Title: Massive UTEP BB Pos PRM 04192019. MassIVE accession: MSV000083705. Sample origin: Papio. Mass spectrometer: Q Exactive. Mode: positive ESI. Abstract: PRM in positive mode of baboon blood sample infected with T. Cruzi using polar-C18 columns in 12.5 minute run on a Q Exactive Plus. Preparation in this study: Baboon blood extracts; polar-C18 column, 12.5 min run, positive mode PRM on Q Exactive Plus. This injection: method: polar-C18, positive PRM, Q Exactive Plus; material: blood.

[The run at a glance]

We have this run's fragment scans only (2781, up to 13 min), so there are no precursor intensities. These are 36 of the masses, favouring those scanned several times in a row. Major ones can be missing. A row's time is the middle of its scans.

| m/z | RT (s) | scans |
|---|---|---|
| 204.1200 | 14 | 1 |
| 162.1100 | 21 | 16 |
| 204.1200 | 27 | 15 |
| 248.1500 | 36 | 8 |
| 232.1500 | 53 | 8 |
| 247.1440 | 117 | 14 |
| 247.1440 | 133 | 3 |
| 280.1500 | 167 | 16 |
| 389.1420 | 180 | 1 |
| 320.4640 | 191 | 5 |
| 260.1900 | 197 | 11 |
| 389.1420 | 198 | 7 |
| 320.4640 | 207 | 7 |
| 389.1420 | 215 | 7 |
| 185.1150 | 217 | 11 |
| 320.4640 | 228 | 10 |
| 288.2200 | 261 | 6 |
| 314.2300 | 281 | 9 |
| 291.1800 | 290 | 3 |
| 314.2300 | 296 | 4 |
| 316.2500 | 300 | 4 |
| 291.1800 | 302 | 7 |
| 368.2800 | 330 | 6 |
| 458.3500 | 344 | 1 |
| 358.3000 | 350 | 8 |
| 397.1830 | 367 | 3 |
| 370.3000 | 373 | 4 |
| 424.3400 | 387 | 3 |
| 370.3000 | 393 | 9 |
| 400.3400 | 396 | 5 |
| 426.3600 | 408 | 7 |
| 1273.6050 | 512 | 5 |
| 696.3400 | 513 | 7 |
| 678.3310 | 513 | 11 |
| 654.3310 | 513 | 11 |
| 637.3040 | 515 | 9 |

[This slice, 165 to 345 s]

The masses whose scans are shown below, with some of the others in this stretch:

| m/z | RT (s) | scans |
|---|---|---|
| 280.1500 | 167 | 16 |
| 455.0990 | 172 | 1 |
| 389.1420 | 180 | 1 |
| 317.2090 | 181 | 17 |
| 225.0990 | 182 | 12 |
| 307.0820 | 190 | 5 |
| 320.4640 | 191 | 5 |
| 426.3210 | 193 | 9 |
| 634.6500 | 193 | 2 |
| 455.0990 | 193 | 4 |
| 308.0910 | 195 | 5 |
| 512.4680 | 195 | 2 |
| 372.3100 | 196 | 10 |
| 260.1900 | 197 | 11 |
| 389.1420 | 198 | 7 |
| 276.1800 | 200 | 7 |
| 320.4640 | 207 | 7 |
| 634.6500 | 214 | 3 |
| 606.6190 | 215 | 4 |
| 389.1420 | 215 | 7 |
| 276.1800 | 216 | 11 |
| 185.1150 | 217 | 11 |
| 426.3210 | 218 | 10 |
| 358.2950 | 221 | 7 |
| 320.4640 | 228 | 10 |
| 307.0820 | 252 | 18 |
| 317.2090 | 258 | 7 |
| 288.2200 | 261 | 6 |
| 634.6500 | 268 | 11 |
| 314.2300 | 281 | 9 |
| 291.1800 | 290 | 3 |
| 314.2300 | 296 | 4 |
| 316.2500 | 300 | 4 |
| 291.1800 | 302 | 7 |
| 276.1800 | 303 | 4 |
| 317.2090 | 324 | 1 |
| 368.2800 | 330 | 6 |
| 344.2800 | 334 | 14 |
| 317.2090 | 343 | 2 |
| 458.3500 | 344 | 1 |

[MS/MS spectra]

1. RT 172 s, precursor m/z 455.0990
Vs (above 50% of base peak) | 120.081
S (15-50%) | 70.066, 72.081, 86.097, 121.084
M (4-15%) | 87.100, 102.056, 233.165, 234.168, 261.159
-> Low-mass fragments fit 120.081 C8H10N+, 102.056 C4H8NO2+, 86.097 C5H12N+, 72.081 C4H10N+, 70.066 C4H8N+. Possible markers: 120.081 (phenylalanine immonium), 86.097 (leucine or isoleucine immonium), 70.066 (proline immonium).

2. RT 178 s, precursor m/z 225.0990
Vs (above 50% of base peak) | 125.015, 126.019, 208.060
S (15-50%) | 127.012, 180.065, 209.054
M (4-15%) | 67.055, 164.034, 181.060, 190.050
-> Low-mass fragments fit 126.019 C5H4NO3+, 67.055 C5H7+.

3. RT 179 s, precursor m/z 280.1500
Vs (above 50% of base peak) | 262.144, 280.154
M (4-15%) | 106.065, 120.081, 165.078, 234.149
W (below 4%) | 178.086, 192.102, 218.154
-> Reads as inorganic or metal-containing ion. A better scan would help confirm this.

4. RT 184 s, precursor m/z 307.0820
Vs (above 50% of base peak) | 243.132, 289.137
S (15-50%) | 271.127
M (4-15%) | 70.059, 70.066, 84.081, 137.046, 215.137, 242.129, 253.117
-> Low-mass fragments fit 84.081 C5H10N+, 70.066 C4H8N+.

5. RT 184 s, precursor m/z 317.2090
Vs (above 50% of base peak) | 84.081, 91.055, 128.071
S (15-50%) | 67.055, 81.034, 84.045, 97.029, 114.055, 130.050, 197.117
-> Best ion formula, uncertain: C15H29N2O5+.
Peak assignments: 197.117: C11H17O3+; 130.050: C5H8NO3+; 128.071: C6H10NO2+; 114.055: C5H8NO2+; 97.029: C5H5O2+; 91.055: C7H7+; 84.081: C5H10N+; 84.045: C4H6NO+; 81.034: C5H5O+; 67.055: C5H7+

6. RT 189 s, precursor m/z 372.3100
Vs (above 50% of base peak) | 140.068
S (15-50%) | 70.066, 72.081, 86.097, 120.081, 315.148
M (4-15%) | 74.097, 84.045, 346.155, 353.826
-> Best ion formula, uncertain: C21H42NO4+. A better scan would help confirm this.
Peak assignments: 120.081: C8H10N+; 86.097: C5H12N+; 84.045: C4H6NO+; 74.097: C4H12N+; 72.081: C4H10N+; 70.066: C4H8N+

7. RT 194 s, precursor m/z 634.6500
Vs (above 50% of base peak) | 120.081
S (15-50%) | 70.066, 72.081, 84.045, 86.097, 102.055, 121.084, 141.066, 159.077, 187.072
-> Ranked ion formulas (unconfirmed): C42H84NO2+ 0.52. If C42H84NO2+: assigned product ions: 120.081 C8H10N+, 102.055 C4H8NO2+, 86.097 C5H12N+, 84.045 C4H6NO+, 72.081 C4H10N+, 70.066 C4H8N+.

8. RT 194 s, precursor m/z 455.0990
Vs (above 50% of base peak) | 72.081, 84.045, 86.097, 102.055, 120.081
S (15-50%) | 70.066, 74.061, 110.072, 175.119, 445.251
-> Low-mass fragments fit 120.081 C8H10N+, 102.055 C4H8NO2+, 86.097 C5H12N+, 84.045 C4H6NO+, 74.061 C3H8NO+, 72.081 C4H10N+, 70.066 C4H8N+. Possible markers: 120.081 (phenylalanine immonium), 86.097 (leucine or isoleucine immonium), 84.045 (glutamate or glutamine fragment).

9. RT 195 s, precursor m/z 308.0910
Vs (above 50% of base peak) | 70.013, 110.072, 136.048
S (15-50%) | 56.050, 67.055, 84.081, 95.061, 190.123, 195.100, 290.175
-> Best ion formula, uncertain: C17H11N5Na+. A better scan would help confirm this.

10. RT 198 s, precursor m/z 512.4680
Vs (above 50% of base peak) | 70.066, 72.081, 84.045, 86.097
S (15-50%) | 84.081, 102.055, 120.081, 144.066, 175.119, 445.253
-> Ranked ion formulas (unconfirmed): C31H62NO4+ 0.40. Low-mass fragments fit 120.081 C8H10N+, 102.055 C4H8NO2+, 86.097 C5H12N+, 84.081 C5H10N+, 84.045 C4H6NO+, 72.081 C4H10N+, 70.066 C4H8N+. Possible markers: 120.081 (phenylalanine immonium), 86.097 (leucine or isoleucine immonium), 84.081 (lysine or pipecolate immonium).

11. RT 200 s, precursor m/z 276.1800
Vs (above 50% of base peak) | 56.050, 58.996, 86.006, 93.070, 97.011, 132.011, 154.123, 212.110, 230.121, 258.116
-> The ion is C13H26NO5+. A better scan would help confirm this.

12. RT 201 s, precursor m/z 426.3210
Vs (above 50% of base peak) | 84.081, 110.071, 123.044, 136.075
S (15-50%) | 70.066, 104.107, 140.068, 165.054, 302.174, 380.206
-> Best ion formula, uncertain: C24H44NO5+. This spectrum alone may not be enough to confirm it.
Peak assignments: 165.054: C9H9O3+; 123.044: C7H7O2+

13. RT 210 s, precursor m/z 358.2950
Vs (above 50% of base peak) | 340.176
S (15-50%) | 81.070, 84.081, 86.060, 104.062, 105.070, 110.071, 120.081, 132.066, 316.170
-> Best ion formula, uncertain: C20H40NO4+. A better scan would help confirm this.
Peak assignments: 132.066: C5H10NO3+; 120.081: C8H10N+; 105.070: C8H9+; 86.060: C4H8NO+; 84.081: C5H10N+; 81.070: C6H9+

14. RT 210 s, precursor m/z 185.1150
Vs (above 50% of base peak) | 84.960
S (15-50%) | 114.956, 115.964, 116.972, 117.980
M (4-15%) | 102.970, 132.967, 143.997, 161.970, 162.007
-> Reads as inorganic or metal-containing ion. A better scan would help confirm this.

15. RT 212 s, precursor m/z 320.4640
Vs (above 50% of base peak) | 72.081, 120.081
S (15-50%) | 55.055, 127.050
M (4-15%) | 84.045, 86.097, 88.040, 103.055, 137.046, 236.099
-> Low-mass fragments fit 120.081 C8H10N+, 103.055 C8H7+, 88.040 C3H6NO2+, 86.097 C5H12N+, 84.045 C4H6NO+, 72.081 C4H10N+, 55.055 C4H7+. Possible markers: 120.081 (phenylalanine immonium).

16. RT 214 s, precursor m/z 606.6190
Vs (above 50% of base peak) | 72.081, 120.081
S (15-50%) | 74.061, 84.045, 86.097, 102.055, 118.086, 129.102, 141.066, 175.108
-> Ranked ion formulas (unconfirmed): C40H80NO2+ 0.58. If C40H80NO2+: assigned ions: 120.081 C8H10N+, 118.086 C5H12NO2+, 102.055 C4H8NO2+, 86.097 C5H12N+, 84.045 C4H6NO+, 74.061 C3H8NO+, 72.081 C4H10N+.

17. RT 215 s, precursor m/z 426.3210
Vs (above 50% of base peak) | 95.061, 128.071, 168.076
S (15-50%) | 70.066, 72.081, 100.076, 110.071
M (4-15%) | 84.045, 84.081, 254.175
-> Best ion formula, uncertain: C24H44NO5+. This spectrum alone may not be enough to confirm it.

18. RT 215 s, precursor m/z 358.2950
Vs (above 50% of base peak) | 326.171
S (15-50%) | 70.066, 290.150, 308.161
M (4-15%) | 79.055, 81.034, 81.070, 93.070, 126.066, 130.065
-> Best ion formula, uncertain: C20H40NO4+. A better scan would help confirm this.

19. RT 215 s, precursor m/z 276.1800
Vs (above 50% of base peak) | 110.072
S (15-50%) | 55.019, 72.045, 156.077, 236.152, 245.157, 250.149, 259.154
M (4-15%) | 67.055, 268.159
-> C13H26NO5+; most likely C13H25NO5 as [M+H]+. No structure assigned. A better scan would help confirm this.
Peak assignments: 259.154: C13H23O5+ (NH3 lost); 236.152: C10H22NO5+ (C3H4 lost); 72.045: C3H6NO+; 67.055: C5H7+; 55.019: C3H3O+

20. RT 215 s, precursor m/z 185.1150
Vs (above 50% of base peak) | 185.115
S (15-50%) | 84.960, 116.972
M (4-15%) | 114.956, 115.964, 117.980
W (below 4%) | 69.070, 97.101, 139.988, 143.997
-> Reads as inorganic or metal-containing ion. A better scan would help confirm this.

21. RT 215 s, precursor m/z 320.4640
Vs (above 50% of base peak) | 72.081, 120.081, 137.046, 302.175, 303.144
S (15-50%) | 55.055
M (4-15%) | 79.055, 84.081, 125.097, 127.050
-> Low-mass fragments fit 120.081 C8H10N+, 84.081 C5H10N+, 79.055 C6H7+, 72.081 C4H10N+, 55.055 C4H7+. Possible markers: 120.081 (phenylalanine immonium).

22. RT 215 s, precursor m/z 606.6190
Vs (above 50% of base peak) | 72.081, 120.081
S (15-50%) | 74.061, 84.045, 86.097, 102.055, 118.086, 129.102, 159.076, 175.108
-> Ranked ion formulas (unconfirmed): C40H80NO2+ 0.52. If C40H80NO2+: assigned ions: 120.081 C8H10N+, 118.086 C5H12NO2+, 102.055 C4H8NO2+, 86.097 C5H12N+, 84.045 C4H6NO+, 74.061 C3H8NO+, 72.081 C4H10N+.

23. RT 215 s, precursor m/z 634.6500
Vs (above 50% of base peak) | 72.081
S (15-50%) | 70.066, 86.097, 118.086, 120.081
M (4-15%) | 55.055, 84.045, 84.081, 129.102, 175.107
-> Ranked ion formulas (unconfirmed): C42H84NO2+ 0.88. If C42H84NO2+: assigned product ions: 120.081 C8H10N+, 118.086 C5H12NO2+, 86.097 C5H12N+, 84.081 C5H10N+, 84.045 C4H6NO+, 72.081 C4H10N+, 70.066 C4H8N+, 55.055 C4H7+.

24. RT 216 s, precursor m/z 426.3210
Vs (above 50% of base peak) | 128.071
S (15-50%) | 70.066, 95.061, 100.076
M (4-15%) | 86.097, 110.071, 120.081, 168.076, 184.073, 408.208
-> Low-mass fragments fit 120.081 C8H10N+, 95.061 C5H7N2+, 86.097 C5H12N+, 70.066 C4H8N+. Possible markers: 70.066 (proline immonium).

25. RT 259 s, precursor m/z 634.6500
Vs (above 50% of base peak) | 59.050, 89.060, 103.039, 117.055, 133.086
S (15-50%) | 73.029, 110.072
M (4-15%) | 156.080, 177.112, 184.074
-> Low-mass fragments fit 117.055 C5H9O3+, 103.039 C4H7O3+, 89.060 C4H9O2+, 73.029 C3H5O2+, 59.050 C3H7O+. Possible markers: 89.060 (polyethylene glycol unit).

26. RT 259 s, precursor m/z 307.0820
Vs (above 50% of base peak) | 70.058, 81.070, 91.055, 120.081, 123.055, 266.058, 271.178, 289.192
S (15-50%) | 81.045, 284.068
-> Best ion formula, uncertain: C16H11N4O3+. A better scan would help confirm this.

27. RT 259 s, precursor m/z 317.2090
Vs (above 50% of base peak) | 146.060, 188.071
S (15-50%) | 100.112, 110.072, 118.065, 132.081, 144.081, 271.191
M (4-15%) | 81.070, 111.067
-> Best ion formula, uncertain: C20H29O3+. A better scan would help confirm this. Much of the strong signal is not assigned to this ion.

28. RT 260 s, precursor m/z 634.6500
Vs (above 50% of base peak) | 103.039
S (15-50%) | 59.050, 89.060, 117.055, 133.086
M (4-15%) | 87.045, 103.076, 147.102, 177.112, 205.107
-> Low-mass fragments fit 117.055 C5H9O3+, 103.039 C4H7O3+, 89.060 C4H9O2+, 87.045 C4H7O2+, 59.050 C3H7O+. Possible markers: 89.060 (polyethylene glycol unit).

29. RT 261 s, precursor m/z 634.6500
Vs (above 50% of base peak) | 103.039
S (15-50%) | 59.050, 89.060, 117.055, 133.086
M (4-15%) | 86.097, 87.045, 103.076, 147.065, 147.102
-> Low-mass fragments fit 117.055 C5H9O3+, 103.039 C4H7O3+, 89.060 C4H9O2+, 87.045 C4H7O2+, 59.050 C3H7O+. Possible markers: 89.060 (polyethylene glycol unit).

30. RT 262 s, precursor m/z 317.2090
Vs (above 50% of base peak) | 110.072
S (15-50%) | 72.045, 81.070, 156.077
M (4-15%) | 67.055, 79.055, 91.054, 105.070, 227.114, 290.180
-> Best ion formula, uncertain: C20H29O3+.
Peak assignments: 105.070: C8H9+; 91.054: C7H7+; 81.070: C6H9+; 79.055: C6H7+; 67.055: C5H7+

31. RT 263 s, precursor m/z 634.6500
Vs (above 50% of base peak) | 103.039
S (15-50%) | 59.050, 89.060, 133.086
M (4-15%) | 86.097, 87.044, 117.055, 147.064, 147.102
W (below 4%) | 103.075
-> Low-mass fragments fit 103.039 C4H7O3+, 89.060 C4H9O2+, 87.044 C4H7O2+, 59.050 C3H7O+. Possible markers: 89.060 (polyethylene glycol unit).

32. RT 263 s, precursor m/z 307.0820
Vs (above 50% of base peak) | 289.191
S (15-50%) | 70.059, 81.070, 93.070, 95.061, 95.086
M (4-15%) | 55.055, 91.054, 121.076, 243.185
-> Best ion formula, uncertain: C16H11N4O3+. A better scan would help confirm this.

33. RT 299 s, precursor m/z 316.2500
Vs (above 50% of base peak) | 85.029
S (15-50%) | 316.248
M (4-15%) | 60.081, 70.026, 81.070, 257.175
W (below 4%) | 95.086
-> CAR 10:0, C17H33NO4, [M+H]+ (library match). Class: acylcarnitine.
Peak assignments: 316.248: C17H34NO4+ (precursor); 257.175: C14H25O4+ (C3H9N lost); 95.086: C7H11+; 85.029: C4H5O2+; 81.070: C6H9+; 60.081: C3H10N+

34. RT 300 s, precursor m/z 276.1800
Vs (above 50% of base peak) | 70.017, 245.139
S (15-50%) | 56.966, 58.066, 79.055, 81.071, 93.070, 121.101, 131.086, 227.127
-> The ion is C13H26NO5+.
Peak assignments: 245.139: C12H21O5+ (CH5N lost); 227.127: C12H19O4+; 131.086: C10H11+; 121.101: C9H13+; 93.070: C7H9+; 81.071: C6H9+; 79.055: C6H7+; 58.066: C3H8N+

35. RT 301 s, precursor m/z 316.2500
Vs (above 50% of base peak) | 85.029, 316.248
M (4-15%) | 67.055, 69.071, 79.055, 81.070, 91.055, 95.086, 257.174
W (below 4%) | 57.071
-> C17H33NO4, [M+H]+: CAR 10:0 or an isomer (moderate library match). Belongs to acylcarnitine.
Peak assignments: 316.248: C17H34NO4+ (precursor); 257.174: C14H25O4+ (C3H9N lost); 95.086: C7H11+; 85.029: C4H5O2+; 81.070: C6H9+; 57.071: C4H9+

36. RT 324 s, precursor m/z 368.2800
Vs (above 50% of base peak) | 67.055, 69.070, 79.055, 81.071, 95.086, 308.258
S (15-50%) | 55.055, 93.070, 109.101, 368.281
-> The ion is C21H38NO4+.
Peak assignments: 368.281: C21H38NO4+ (precursor); 308.258: C19H34NO2+ (C2H4O2 lost); 109.101: C8H13+; 95.086: C7H11+; 93.070: C7H9+; 81.071: C6H9+; 79.055: C6H7+; 69.070: C5H9+; 67.055: C5H7+; 55.055: C4H7+

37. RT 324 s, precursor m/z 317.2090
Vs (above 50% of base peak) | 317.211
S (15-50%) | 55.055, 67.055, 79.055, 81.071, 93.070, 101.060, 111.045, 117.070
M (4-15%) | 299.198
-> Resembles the [M+H]+ spectrum of FA 20:4;O (m/z 321.2424); the precursor differs by -H4. (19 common, 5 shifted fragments) So [M+H]+ of C20H28O3. The link is tentative.
Peak assignments: 317.211: C20H29O3+ (precursor); 117.070: C9H9+; 111.045: C6H7O2+; 101.060: C5H9O2+; 93.070: C7H9+; 81.071: C6H9+; 79.055: C6H7+; 67.055: C5H7+; 55.055: C4H7+

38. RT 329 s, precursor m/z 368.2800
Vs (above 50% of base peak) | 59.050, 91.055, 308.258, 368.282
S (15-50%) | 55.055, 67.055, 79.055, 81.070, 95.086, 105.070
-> The ion is C21H38NO4+.
Peak assignments: 368.282: C21H38NO4+ (precursor); 308.258: C19H34NO2+ (C2H4O2 lost); 105.070: C8H9+; 95.086: C7H11+; 91.055: C7H7+; 81.070: C6H9+; 79.055: C6H7+; 67.055: C5H7+; 59.050: C3H7O+; 55.055: C4H7+

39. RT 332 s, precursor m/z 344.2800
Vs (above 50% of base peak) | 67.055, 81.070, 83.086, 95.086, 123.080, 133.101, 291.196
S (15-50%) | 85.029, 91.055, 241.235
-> The ion is C19H38NO4+.
Peak assignments: 133.101: C10H13+; 123.080: C8H11O+; 95.086: C7H11+; 91.055: C7H7+; 85.029: C4H5O2+; 83.086: C6H11+; 81.070: C6H9+; 67.055: C5H7+

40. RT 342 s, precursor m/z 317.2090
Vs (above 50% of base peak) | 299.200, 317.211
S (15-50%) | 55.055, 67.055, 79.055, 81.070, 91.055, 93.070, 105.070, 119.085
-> The ion is C20H29O3+.
Peak assignments: 317.211: C20H29O3+ (precursor); 299.200: C20H27O2+ (H2O lost); 119.085: C9H11+; 105.070: C8H9+; 93.070: C7H9+; 91.055: C7H7+; 81.070: C6H9+; 79.055: C6H7+; 67.055: C5H7+; 55.055: C4H7+

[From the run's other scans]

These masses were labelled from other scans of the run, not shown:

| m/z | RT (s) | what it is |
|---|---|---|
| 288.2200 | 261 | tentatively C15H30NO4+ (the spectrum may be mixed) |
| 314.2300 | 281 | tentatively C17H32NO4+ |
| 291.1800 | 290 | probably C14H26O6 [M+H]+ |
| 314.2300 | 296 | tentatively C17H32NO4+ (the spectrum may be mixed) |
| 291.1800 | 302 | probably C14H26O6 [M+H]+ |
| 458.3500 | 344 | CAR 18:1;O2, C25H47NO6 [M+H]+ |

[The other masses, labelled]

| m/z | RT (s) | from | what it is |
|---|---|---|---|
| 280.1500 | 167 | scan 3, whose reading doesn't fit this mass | no label |
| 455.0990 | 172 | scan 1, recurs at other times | no label (perhaps background, or a peak's tail) |
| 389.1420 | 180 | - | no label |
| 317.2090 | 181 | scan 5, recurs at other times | tentatively C15H29N2O5+ (perhaps background, or a peak's tail) |
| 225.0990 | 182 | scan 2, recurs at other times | no label (perhaps background, or a peak's tail) |
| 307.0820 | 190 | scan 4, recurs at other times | no label (perhaps background, or a peak's tail) |
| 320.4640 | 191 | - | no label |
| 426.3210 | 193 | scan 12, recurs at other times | tentatively C24H44NO5+ (perhaps background, or a peak's tail) |
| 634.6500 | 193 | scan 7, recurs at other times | no label (perhaps background, or a peak's tail) |
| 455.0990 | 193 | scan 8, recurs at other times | no label (perhaps background, or a peak's tail) |
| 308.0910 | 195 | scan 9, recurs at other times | tentatively C17H11N5Na+ (perhaps background, or a peak's tail) |
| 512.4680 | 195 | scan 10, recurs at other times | no label (perhaps background, or a peak's tail) |
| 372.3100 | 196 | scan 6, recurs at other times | tentatively C21H42NO4+ (perhaps background, or a peak's tail) |
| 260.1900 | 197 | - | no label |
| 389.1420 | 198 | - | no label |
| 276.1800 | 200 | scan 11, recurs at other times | probably C13H26NO5+ (perhaps background, or a peak's tail) |
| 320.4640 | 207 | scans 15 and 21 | no label |
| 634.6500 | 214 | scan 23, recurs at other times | no label (perhaps background, or a peak's tail) |
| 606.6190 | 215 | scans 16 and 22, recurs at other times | no label (perhaps background, or a peak's tail) |
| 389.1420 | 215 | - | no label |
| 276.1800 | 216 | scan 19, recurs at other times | probably C13H25NO5 [M+H]+ (perhaps background, or a peak's tail) |
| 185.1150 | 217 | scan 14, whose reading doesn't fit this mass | no label |
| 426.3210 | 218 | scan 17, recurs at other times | tentatively C24H44NO5+ (perhaps background, or a peak's tail) |
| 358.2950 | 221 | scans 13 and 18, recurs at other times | tentatively C20H40NO4+ (perhaps background, or a peak's tail) |
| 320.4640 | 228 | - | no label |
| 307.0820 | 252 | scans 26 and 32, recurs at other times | tentatively C16H11N4O3+ (perhaps background, or a peak's tail) |
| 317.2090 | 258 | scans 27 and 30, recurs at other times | tentatively C20H29O3+ (the spectrum may be mixed) (perhaps background, or a peak's tail) |
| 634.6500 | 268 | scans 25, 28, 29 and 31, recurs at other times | no label (perhaps background, or a peak's tail) |
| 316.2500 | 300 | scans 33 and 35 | putatively CAR 10:0, C17H33NO4 [M+H]+ |
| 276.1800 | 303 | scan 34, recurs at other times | C13H26NO5+ (perhaps background, or a peak's tail) |
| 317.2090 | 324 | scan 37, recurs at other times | probably C20H28O3 [M+H]+ (perhaps background, or a peak's tail) |
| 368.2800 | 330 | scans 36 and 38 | C21H38NO4+ |
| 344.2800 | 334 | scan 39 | C19H38NO4+ |
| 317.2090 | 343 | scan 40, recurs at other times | C20H29O3+ (perhaps background, or a peak's tail) |